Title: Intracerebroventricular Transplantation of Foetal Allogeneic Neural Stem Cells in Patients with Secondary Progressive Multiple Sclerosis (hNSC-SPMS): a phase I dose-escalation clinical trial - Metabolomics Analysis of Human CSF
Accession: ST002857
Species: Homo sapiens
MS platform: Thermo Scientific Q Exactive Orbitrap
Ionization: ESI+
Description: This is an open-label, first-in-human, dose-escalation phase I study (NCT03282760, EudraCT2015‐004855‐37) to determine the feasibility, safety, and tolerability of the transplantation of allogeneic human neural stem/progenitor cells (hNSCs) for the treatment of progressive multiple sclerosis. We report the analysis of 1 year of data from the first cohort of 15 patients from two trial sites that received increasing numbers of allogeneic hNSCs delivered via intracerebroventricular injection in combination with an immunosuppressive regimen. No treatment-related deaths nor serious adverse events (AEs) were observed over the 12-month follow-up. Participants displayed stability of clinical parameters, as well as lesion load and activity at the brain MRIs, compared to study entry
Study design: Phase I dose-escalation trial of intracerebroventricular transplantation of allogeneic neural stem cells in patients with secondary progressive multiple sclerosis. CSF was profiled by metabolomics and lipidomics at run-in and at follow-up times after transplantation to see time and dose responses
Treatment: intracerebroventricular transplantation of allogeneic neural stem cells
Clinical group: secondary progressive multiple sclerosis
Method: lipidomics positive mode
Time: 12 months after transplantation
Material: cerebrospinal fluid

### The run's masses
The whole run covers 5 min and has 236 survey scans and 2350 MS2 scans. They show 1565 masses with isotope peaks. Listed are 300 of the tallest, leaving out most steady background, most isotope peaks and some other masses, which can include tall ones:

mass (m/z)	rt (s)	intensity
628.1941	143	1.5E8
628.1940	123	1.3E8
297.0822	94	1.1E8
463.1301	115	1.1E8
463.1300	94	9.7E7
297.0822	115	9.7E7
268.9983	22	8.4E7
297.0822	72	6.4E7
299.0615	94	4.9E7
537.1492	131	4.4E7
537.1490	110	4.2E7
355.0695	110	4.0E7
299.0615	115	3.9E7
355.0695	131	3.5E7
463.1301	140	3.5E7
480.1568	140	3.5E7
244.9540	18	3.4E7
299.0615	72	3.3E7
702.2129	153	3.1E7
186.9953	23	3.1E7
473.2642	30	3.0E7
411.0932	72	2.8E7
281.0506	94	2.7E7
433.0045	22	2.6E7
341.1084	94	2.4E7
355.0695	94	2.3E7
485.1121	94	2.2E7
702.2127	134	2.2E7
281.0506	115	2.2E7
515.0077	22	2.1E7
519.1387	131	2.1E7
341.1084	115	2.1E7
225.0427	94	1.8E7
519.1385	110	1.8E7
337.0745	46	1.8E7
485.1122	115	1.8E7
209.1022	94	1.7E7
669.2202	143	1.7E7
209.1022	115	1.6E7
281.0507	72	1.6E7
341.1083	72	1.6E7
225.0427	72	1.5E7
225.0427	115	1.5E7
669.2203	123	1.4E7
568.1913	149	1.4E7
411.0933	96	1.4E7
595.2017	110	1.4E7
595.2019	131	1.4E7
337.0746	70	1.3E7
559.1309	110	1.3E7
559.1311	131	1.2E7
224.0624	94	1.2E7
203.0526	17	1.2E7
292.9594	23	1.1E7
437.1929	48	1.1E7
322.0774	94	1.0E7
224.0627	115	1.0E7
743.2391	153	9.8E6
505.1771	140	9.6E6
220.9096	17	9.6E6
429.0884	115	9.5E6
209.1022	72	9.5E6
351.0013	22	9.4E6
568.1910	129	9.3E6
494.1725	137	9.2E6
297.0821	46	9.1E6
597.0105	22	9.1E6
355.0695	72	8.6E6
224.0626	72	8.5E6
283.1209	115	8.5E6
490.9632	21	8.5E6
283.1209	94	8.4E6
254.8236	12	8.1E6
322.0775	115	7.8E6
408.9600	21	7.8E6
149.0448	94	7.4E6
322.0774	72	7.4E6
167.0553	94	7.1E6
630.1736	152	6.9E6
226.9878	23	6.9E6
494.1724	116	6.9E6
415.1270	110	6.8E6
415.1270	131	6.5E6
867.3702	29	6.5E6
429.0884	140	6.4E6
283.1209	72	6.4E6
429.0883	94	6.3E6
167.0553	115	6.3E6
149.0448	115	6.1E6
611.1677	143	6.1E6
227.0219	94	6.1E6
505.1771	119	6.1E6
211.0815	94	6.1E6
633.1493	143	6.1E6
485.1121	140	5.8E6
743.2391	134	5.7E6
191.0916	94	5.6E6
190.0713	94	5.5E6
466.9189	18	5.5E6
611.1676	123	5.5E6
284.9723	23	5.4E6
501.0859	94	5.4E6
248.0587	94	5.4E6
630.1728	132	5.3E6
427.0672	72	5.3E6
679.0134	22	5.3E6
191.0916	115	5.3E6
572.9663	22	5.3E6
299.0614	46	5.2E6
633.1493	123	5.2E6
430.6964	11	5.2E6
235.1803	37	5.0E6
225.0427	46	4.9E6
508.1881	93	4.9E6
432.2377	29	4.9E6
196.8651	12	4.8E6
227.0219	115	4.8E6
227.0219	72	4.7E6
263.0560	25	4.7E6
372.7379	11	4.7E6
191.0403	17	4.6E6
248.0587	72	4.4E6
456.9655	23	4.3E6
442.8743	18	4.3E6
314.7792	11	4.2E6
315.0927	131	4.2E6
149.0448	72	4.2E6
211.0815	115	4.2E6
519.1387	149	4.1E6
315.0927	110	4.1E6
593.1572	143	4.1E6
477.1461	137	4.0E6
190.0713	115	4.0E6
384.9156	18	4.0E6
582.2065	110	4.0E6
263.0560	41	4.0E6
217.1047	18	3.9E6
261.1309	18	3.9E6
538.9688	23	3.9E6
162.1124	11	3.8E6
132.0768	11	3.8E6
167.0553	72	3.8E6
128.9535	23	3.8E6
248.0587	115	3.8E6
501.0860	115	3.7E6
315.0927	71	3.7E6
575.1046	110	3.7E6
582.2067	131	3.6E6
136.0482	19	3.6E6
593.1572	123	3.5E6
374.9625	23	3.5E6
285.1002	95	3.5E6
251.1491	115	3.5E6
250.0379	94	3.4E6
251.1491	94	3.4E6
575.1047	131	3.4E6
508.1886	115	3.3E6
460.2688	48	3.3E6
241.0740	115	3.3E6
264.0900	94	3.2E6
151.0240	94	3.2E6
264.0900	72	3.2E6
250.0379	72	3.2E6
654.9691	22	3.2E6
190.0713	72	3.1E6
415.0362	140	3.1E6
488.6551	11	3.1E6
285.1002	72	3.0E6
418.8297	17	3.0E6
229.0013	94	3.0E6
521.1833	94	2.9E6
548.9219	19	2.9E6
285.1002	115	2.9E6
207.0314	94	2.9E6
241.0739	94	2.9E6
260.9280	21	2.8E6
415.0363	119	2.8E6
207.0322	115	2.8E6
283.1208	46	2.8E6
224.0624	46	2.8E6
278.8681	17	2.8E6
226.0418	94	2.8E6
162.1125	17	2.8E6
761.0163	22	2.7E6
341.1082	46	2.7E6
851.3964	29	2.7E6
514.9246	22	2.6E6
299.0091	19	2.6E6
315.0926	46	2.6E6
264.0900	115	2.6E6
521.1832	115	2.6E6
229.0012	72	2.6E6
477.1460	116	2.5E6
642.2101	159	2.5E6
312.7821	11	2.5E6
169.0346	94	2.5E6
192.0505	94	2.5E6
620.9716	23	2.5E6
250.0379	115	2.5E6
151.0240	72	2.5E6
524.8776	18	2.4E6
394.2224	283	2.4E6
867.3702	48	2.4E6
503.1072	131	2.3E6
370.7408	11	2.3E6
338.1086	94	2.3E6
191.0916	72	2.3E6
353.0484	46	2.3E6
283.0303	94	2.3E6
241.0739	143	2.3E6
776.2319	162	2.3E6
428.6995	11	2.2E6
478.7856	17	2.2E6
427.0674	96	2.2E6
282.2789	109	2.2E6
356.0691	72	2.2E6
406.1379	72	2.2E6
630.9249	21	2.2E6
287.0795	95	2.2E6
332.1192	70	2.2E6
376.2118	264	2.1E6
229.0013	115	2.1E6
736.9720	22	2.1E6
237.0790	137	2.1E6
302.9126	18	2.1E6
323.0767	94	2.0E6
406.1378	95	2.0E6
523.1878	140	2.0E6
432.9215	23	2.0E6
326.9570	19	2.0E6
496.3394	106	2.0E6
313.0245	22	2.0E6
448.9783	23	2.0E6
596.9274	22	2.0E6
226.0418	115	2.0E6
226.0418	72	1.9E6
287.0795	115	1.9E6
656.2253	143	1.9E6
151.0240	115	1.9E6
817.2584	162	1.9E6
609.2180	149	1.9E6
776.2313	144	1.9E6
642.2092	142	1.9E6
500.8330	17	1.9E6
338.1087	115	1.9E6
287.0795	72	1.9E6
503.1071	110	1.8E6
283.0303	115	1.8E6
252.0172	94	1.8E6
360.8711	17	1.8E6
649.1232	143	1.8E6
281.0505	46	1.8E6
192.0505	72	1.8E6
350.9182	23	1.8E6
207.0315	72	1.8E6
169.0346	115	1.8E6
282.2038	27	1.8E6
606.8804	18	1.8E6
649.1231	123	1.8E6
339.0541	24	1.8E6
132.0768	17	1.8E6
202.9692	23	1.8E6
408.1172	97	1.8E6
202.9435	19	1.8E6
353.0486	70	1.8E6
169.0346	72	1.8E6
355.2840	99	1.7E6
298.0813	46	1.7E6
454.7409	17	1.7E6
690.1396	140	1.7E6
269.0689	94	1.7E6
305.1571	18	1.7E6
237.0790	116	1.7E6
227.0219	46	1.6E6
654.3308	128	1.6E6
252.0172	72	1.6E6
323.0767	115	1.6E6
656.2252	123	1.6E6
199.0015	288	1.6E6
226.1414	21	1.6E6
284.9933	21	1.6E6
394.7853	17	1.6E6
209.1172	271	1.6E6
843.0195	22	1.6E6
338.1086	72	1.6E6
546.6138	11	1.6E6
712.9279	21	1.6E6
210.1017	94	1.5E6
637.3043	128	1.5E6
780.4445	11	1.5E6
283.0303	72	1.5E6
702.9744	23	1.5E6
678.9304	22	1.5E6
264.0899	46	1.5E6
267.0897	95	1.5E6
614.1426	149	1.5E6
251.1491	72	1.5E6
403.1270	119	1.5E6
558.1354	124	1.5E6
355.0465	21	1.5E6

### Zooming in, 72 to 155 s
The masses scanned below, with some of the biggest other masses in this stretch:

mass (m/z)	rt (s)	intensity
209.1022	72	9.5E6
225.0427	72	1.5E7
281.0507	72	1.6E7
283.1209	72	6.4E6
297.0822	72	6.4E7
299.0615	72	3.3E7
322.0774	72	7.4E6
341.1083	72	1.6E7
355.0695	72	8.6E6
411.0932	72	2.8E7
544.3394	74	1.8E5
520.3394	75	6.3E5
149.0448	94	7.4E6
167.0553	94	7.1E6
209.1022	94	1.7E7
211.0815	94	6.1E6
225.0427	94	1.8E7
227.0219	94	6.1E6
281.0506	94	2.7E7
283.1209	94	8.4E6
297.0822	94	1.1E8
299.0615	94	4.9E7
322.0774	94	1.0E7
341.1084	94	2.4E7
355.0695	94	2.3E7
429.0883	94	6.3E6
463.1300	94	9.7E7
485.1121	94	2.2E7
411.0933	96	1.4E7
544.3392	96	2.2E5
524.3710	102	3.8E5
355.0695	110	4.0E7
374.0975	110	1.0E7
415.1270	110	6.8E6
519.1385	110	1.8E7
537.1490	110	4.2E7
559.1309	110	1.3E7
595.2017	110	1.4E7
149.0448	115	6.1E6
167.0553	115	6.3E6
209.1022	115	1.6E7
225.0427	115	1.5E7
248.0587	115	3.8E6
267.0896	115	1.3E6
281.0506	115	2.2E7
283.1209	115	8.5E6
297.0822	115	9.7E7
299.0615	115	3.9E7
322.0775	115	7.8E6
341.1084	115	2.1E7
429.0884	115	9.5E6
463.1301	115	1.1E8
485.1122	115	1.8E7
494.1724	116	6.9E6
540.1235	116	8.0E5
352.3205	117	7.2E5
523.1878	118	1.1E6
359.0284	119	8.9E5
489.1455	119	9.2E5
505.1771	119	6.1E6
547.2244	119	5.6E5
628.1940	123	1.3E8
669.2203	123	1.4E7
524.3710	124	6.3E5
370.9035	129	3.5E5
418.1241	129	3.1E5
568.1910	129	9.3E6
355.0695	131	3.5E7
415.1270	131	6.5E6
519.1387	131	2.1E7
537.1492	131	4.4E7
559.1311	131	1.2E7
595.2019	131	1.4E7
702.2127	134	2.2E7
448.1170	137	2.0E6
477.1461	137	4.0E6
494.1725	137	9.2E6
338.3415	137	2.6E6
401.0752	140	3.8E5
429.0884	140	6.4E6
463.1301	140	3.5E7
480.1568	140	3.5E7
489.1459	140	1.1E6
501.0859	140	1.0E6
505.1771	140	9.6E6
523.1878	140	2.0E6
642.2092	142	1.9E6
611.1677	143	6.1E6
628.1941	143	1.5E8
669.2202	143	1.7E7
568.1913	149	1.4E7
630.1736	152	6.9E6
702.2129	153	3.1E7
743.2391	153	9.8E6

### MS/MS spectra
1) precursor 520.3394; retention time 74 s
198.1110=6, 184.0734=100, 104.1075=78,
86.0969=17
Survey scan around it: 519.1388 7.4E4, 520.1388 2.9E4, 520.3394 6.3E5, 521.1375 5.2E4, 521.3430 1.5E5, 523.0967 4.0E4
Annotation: Likely formula C26H50NO7P ([M+H]+, ion C26H51NO7P+).
Fragment ions:
  184.0734: C5H15NO4P+
  104.1075: C5H14NO+
  86.0969: C5H12N+

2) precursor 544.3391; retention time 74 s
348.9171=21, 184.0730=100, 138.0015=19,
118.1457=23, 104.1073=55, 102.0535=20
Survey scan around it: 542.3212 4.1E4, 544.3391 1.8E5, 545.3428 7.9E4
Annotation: Lipid: LPC 20:4 (C28H50NO7P, [M+H]+).
Fragment ions:
  184.0730: C5H15NO4P+
  104.1073: C5H14NO+

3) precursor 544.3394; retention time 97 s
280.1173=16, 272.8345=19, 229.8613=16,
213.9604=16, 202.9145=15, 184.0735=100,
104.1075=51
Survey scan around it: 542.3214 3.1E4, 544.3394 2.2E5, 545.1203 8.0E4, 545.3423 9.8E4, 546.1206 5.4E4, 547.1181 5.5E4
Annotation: Level 3: LPC 20:4 | C28H50NO7P | [M+H]+. The chain is known only by its carbons and double bonds.
Fragment ions:
  184.0735: C5H15NO4P+
  104.1075: C5H14NO+

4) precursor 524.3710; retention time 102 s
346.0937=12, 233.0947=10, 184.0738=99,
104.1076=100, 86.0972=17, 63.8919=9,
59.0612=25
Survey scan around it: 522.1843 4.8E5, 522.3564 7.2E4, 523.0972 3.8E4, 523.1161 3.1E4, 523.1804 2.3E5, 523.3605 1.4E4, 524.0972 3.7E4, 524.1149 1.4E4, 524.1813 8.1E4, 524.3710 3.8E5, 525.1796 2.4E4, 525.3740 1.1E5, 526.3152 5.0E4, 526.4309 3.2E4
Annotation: LPC 18:0, C26H54NO7P, [M+H]+; lysophosphatidylcholine by its class-specific fragments.
Fragment ions:
  233.0947: C10H18O4P+
  184.0738: C5H15NO4P+
  104.1076: C5H14NO+
  86.0972: C5H12N+

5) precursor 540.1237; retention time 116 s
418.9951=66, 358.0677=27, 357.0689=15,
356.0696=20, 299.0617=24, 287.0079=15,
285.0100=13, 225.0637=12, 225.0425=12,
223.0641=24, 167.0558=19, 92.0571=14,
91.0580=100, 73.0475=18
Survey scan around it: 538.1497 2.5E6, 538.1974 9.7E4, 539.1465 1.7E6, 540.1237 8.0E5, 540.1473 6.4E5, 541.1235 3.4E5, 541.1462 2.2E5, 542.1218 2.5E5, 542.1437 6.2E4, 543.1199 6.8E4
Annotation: No formula scored well. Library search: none.

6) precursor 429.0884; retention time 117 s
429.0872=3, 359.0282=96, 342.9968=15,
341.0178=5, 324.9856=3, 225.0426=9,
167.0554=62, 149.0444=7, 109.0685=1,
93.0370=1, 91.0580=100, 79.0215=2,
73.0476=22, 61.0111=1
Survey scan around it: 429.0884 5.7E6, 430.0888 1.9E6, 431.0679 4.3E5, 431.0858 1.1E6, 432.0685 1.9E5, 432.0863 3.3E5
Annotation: Reads as siloxane background ion.

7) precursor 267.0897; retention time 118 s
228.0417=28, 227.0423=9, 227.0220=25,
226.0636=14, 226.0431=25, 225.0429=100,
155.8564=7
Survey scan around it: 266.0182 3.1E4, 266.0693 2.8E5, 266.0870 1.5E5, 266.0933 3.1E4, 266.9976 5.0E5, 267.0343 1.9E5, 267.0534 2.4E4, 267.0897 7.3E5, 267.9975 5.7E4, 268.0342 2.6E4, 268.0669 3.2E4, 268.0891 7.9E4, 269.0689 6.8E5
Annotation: Reads as siloxane background ion. The spectrum may be mixed.

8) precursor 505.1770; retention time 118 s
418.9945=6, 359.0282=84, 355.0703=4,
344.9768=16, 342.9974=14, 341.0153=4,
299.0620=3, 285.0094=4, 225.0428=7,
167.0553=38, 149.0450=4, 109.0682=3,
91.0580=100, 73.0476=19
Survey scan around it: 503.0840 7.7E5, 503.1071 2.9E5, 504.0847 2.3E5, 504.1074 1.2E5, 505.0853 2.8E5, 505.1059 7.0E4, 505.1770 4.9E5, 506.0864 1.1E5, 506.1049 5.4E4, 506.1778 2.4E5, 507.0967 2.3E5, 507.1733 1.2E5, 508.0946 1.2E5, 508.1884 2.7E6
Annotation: Reads as siloxane background ion.

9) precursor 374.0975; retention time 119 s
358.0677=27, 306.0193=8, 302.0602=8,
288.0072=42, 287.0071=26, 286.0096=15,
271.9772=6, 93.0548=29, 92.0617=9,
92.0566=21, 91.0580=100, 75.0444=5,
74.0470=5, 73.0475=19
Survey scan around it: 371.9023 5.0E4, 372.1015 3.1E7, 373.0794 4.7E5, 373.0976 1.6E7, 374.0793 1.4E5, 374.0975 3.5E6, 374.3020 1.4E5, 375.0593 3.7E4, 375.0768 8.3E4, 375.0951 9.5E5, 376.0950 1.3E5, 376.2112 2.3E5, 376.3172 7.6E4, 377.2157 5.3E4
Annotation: Ranked ion formulas (unconfirmed): C15H18F2N3O4S+ 0.72. Top candidate: [M+H]+ of C15H17F2N3O4S. Under C15H18F2N3O4S+: assigned ions: 358.0677 C14H14F2N3O4S+, 302.0602 C11H13FN3O4S+, 286.0096 C10H6F2N3O3S+, 93.0548 C3H9O3+, 91.0580 C4H11S+, 75.0444 C3H7O2+. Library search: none.

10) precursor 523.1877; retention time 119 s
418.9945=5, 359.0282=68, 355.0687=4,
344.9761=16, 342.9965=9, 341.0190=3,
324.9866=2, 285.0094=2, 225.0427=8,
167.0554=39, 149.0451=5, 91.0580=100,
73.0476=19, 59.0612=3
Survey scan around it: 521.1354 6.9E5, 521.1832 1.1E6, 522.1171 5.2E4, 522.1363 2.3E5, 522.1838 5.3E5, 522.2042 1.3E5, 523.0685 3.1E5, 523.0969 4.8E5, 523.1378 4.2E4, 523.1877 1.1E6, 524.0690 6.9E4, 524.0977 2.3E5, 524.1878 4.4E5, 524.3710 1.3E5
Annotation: Reads as siloxane background ion.

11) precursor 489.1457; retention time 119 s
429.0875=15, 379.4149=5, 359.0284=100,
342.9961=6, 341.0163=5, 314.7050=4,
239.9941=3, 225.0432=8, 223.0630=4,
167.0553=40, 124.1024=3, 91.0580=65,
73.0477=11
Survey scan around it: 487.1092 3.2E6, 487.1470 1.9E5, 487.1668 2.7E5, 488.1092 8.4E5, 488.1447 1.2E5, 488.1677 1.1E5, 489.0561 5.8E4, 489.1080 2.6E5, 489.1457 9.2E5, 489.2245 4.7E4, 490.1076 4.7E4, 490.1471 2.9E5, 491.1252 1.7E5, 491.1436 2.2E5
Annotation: Reads as siloxane background ion.

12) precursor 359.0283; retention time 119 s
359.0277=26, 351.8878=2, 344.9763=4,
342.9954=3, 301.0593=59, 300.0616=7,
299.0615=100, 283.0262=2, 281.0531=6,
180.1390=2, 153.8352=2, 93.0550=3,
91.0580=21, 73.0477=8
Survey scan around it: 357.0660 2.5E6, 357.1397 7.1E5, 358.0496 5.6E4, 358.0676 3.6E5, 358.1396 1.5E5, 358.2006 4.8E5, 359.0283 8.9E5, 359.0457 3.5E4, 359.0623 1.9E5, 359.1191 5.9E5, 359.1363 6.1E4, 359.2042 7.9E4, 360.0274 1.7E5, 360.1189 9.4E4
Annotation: Reads as siloxane background ion. The spectrum may be mixed.

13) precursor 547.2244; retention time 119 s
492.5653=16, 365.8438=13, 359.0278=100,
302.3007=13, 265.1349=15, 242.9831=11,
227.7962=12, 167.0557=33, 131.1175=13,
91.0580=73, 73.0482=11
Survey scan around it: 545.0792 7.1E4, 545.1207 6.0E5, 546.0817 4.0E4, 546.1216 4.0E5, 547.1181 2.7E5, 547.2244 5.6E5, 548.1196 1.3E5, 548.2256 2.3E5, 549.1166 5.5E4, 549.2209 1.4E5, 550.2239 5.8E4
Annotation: Reads as siloxane background ion.

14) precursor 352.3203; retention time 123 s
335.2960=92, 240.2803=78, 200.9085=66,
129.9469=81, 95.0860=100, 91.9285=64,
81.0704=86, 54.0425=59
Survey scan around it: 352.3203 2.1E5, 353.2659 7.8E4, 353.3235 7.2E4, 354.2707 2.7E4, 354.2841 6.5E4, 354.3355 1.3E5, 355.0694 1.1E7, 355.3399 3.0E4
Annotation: Ion formula C22H42NO2+; adduct and structure open.
Fragment ions:
  335.2960: C22H39O2+ (NH3 lost)
  95.0860: C7H11+
  81.0704: C6H9+

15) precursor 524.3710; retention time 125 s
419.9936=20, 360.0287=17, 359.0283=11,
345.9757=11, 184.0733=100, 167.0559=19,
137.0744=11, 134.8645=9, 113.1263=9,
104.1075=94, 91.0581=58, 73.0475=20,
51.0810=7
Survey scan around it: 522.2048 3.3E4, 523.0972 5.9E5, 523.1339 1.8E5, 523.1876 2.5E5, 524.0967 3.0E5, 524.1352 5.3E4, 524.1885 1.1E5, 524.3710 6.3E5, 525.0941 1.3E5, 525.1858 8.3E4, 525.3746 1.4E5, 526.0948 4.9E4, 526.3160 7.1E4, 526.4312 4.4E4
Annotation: Fragments are those of a lysophosphatidylcholine. Mass fits LPC 18:0, C26H54NO7P, as [M+H]+.
Fragment ions:
  184.0733: C5H15NO4P+
  104.1075: C5H14NO+

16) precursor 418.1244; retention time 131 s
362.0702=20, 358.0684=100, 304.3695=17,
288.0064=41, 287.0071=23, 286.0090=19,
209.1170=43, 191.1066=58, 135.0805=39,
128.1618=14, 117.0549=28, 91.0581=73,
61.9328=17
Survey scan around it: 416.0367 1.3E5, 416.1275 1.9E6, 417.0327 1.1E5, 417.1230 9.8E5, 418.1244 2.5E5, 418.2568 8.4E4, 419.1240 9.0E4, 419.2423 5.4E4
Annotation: Ranked ion formulas (unconfirmed): C21H25NO4PS+ 0.33. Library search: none.

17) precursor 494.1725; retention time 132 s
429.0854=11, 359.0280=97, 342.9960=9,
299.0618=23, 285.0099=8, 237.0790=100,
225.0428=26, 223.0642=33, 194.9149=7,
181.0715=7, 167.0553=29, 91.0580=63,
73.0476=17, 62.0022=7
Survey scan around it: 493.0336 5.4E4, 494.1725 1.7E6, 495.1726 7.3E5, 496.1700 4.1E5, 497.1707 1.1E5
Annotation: Reads as siloxane background ion.

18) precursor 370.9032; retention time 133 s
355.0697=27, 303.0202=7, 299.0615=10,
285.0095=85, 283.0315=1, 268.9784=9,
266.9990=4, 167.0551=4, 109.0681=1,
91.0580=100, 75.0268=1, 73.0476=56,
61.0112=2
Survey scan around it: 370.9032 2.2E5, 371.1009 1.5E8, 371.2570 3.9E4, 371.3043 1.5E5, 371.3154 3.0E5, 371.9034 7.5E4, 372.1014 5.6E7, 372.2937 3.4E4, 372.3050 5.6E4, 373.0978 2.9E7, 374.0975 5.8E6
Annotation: Reads as siloxane background ion. The spectrum may be mixed.

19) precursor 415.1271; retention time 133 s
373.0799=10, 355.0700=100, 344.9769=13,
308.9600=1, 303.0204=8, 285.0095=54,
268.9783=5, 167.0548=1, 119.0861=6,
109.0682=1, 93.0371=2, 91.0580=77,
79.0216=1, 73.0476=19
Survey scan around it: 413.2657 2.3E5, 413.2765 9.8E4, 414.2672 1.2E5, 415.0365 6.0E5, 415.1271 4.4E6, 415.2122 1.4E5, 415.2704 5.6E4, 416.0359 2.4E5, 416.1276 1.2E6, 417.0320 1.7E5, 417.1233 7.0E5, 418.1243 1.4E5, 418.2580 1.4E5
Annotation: Reads as siloxane background ion.

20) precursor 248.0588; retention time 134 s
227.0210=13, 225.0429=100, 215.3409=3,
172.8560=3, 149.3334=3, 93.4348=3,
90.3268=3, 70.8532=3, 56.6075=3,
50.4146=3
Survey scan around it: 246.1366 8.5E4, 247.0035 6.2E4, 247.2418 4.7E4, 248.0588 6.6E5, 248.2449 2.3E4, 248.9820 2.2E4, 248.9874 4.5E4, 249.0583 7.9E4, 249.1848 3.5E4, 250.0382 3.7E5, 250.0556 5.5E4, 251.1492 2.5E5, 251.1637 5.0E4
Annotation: Reads as siloxane background ion. A better scan would help confirm this.

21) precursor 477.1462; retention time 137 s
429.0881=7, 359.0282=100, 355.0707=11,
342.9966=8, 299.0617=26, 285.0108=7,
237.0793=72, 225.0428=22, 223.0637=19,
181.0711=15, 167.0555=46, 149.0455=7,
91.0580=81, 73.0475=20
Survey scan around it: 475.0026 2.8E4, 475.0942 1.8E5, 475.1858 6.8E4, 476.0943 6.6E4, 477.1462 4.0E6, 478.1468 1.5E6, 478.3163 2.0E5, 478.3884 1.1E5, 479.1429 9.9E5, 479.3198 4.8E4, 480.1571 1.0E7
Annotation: Reads as siloxane background ion.

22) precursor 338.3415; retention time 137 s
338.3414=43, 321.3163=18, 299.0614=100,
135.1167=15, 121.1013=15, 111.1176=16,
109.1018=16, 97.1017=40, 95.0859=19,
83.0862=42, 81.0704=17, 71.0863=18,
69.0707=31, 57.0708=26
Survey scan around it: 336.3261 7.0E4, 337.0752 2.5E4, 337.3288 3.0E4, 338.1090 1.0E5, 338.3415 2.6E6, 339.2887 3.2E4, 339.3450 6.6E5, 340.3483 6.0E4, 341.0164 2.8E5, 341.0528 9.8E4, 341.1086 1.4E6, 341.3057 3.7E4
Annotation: Ion formula C22H44NO+; adduct and structure open. Likely class: Fatty Acyls.
Fragment ions:
  338.3414: precursor
  321.3163: C22H41O+ (NH3 lost)
  135.1167: C10H15+
  121.1013: C9H13+
  111.1176: C8H15+
  109.1018: C8H13+
  97.1017: C7H13+
  95.0859: C7H11+
  83.0862: C6H11+
  81.0704: C6H9+
  71.0863: C5H11+
  69.0707: C5H9+
  57.0708: C4H9+

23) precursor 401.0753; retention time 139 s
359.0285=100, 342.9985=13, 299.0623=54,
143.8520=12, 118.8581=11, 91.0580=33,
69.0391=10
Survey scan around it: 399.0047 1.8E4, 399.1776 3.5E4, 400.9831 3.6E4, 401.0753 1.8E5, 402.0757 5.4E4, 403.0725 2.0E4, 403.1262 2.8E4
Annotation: Reads as siloxane background ion.

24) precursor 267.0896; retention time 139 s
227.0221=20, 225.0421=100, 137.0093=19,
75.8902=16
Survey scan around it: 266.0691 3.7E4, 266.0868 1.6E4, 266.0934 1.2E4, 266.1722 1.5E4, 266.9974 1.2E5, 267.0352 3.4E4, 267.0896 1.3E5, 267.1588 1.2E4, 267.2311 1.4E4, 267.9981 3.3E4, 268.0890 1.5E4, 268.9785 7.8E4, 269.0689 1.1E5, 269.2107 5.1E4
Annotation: Reads as siloxane background ion. A better scan would help confirm this. The spectrum may be mixed.

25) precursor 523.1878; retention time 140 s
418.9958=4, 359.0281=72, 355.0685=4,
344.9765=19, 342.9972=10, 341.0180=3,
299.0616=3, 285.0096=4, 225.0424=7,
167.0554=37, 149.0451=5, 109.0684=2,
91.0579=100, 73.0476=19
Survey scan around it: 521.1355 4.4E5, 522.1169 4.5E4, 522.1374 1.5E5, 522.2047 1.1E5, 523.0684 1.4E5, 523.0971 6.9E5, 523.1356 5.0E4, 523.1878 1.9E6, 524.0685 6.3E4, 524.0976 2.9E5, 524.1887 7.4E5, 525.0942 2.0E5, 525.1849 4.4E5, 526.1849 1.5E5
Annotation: Reads as siloxane background ion.

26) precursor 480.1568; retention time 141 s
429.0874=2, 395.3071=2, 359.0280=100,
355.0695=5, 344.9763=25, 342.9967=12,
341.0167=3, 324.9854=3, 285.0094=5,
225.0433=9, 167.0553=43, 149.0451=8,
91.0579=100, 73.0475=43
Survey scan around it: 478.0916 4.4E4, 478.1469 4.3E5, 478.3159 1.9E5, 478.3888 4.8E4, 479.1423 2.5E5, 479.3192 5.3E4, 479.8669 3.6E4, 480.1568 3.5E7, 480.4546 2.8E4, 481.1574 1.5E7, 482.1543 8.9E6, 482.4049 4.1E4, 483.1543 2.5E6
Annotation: Reads as siloxane background ion.

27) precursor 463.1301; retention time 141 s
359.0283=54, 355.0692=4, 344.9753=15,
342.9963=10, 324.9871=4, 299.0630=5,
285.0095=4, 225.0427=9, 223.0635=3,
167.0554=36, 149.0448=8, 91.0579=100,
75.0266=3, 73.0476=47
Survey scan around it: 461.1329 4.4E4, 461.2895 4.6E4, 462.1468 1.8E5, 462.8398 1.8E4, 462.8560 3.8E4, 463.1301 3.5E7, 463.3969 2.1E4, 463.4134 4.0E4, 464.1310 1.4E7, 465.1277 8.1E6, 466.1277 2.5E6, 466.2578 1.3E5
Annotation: Reads as siloxane background ion.

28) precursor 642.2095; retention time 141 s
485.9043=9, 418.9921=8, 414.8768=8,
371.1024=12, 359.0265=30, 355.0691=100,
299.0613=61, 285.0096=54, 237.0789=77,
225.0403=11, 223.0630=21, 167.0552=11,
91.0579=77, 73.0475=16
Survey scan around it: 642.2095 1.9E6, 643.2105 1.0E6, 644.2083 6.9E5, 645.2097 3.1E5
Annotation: Reads as siloxane background ion.

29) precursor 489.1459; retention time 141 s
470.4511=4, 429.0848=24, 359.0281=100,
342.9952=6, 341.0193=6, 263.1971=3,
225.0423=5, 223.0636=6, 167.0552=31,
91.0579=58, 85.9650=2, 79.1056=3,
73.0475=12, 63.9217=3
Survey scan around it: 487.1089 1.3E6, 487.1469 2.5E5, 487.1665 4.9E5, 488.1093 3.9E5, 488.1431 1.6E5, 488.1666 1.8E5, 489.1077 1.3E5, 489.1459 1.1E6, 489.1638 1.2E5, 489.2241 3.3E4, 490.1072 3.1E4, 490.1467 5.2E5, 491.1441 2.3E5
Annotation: Reads as siloxane background ion.

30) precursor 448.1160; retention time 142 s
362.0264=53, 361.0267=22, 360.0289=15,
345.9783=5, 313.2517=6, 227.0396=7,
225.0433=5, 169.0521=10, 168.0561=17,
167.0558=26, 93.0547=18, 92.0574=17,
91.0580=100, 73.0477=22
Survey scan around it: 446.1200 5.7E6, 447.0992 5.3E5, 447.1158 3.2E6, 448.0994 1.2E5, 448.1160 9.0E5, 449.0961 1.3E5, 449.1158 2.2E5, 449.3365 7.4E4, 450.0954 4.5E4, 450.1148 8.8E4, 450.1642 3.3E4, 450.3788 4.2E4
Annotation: Reads as metal adduct ion.

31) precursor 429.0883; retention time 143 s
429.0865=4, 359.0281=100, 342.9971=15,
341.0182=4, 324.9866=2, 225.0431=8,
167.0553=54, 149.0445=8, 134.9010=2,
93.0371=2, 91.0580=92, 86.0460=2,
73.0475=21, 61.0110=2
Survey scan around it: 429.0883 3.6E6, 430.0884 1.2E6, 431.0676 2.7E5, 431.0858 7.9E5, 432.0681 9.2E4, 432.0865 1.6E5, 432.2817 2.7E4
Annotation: Reads as siloxane background ion.

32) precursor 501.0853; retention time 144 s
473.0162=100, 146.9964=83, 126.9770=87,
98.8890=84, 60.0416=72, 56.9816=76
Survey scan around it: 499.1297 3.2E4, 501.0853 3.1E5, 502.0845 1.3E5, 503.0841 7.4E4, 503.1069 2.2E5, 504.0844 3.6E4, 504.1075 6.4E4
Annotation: Ion formula probably C23H21F3KN2O3S+. Another ion of the same compound would help confirm this. Some main peaks are unassigned, so the spectrum may be mixed.

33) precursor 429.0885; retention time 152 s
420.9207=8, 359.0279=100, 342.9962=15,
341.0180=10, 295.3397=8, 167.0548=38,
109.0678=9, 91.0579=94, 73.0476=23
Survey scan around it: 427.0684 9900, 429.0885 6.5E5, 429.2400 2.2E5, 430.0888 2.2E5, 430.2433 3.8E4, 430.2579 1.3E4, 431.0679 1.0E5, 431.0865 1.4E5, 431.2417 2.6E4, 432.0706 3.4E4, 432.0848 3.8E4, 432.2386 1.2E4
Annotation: Reads as siloxane background ion.

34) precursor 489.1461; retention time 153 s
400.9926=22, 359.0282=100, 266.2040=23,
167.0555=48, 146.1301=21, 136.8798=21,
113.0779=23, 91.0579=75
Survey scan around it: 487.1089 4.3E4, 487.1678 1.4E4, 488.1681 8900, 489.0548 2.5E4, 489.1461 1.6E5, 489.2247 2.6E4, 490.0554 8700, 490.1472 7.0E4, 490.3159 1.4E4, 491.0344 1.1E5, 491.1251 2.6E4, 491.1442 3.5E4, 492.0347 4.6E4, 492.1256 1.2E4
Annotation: Reads as siloxane background ion.

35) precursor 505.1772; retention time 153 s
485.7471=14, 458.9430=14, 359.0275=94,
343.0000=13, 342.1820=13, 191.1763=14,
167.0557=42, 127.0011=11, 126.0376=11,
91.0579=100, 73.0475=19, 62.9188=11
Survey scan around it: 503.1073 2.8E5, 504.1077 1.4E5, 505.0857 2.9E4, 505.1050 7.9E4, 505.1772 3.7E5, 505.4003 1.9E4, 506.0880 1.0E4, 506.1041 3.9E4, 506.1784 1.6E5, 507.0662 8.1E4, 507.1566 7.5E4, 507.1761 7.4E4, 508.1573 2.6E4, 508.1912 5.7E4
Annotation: Reads as siloxane background ion.

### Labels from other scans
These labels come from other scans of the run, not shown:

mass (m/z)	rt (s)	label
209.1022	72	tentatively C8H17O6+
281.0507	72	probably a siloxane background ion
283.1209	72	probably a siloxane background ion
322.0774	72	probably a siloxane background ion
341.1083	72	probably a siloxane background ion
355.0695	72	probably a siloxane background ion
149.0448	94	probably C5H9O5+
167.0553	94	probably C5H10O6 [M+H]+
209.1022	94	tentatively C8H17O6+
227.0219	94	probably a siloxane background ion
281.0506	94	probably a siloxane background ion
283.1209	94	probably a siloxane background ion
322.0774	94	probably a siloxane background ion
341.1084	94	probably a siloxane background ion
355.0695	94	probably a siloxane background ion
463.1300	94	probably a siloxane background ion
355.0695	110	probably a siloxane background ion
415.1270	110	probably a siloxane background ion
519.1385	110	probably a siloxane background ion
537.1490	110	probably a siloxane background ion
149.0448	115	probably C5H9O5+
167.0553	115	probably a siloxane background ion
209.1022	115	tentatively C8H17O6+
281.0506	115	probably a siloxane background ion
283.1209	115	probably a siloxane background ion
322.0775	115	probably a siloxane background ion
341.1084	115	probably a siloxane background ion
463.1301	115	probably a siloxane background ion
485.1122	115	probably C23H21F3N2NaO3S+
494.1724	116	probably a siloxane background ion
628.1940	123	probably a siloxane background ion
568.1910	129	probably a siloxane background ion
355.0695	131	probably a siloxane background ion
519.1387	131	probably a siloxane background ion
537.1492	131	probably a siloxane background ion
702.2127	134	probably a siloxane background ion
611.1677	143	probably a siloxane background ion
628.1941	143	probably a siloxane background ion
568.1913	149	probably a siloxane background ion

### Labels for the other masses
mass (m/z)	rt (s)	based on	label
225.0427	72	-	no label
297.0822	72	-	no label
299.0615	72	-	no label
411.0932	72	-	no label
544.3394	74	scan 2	LPC 20:4, C28H50NO7P [M+H]+
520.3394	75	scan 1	probably C26H50NO7P [M+H]+
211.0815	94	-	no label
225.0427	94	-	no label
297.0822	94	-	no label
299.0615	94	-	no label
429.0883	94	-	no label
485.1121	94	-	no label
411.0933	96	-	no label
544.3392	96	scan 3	LPC 20:4, C28H50NO7P [M+H]+
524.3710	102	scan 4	LPC 18:0, C26H54NO7P [M+H]+
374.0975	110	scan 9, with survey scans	probably an isotope peak of 371.1009
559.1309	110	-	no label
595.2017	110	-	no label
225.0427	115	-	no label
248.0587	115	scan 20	probably a siloxane background ion
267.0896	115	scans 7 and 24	probably a siloxane background ion
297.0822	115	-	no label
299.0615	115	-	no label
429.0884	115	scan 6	probably a siloxane background ion
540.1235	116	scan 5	no label
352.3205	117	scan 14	C22H42NO2+
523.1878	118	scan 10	probably a siloxane background ion
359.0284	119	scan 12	probably a siloxane background ion
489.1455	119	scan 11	probably a siloxane background ion
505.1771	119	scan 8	probably a siloxane background ion
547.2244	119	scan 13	probably a siloxane background ion
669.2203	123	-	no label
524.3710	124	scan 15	LPC 18:0, C26H54NO7P [M+H]+
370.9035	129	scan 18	probably a siloxane background ion
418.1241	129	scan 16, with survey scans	probably an isotope peak of 415.1270
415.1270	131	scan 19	probably a siloxane background ion
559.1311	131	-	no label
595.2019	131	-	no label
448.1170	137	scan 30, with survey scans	probably an isotope peak of 445.1196
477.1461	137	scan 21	probably a siloxane background ion
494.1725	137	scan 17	probably a siloxane background ion
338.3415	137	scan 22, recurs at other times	C22H44NO+ (perhaps background, or a peak's tail)
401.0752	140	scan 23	probably a siloxane background ion
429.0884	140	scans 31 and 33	probably a siloxane background ion
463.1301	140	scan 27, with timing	probably [M+H]+ of the molecule that gives 501.0859 (tentatively C23H21F3N2O3S)
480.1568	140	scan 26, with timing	probably [M+NH4]+ of the molecule that gives 501.0859 (tentatively C23H21F3N2O3S)
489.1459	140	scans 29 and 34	probably a siloxane background ion
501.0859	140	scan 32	tentatively C23H21F3KN2O3S+ (the spectrum may be mixed), which with 463.1301 and 480.1568 fits [M+K]+ of C23H21F3N2O3S
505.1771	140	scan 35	probably a siloxane background ion
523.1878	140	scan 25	probably a siloxane background ion
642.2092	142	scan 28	probably a siloxane background ion
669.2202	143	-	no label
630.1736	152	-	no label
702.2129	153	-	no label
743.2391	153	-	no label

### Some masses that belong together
- At 140 s, 3 masses probably come from one molecule, C23H21F3N2O3S: 501.0859 [M+K]+, 463.1301 [M+H]+ and 480.1568 [M+NH4]+.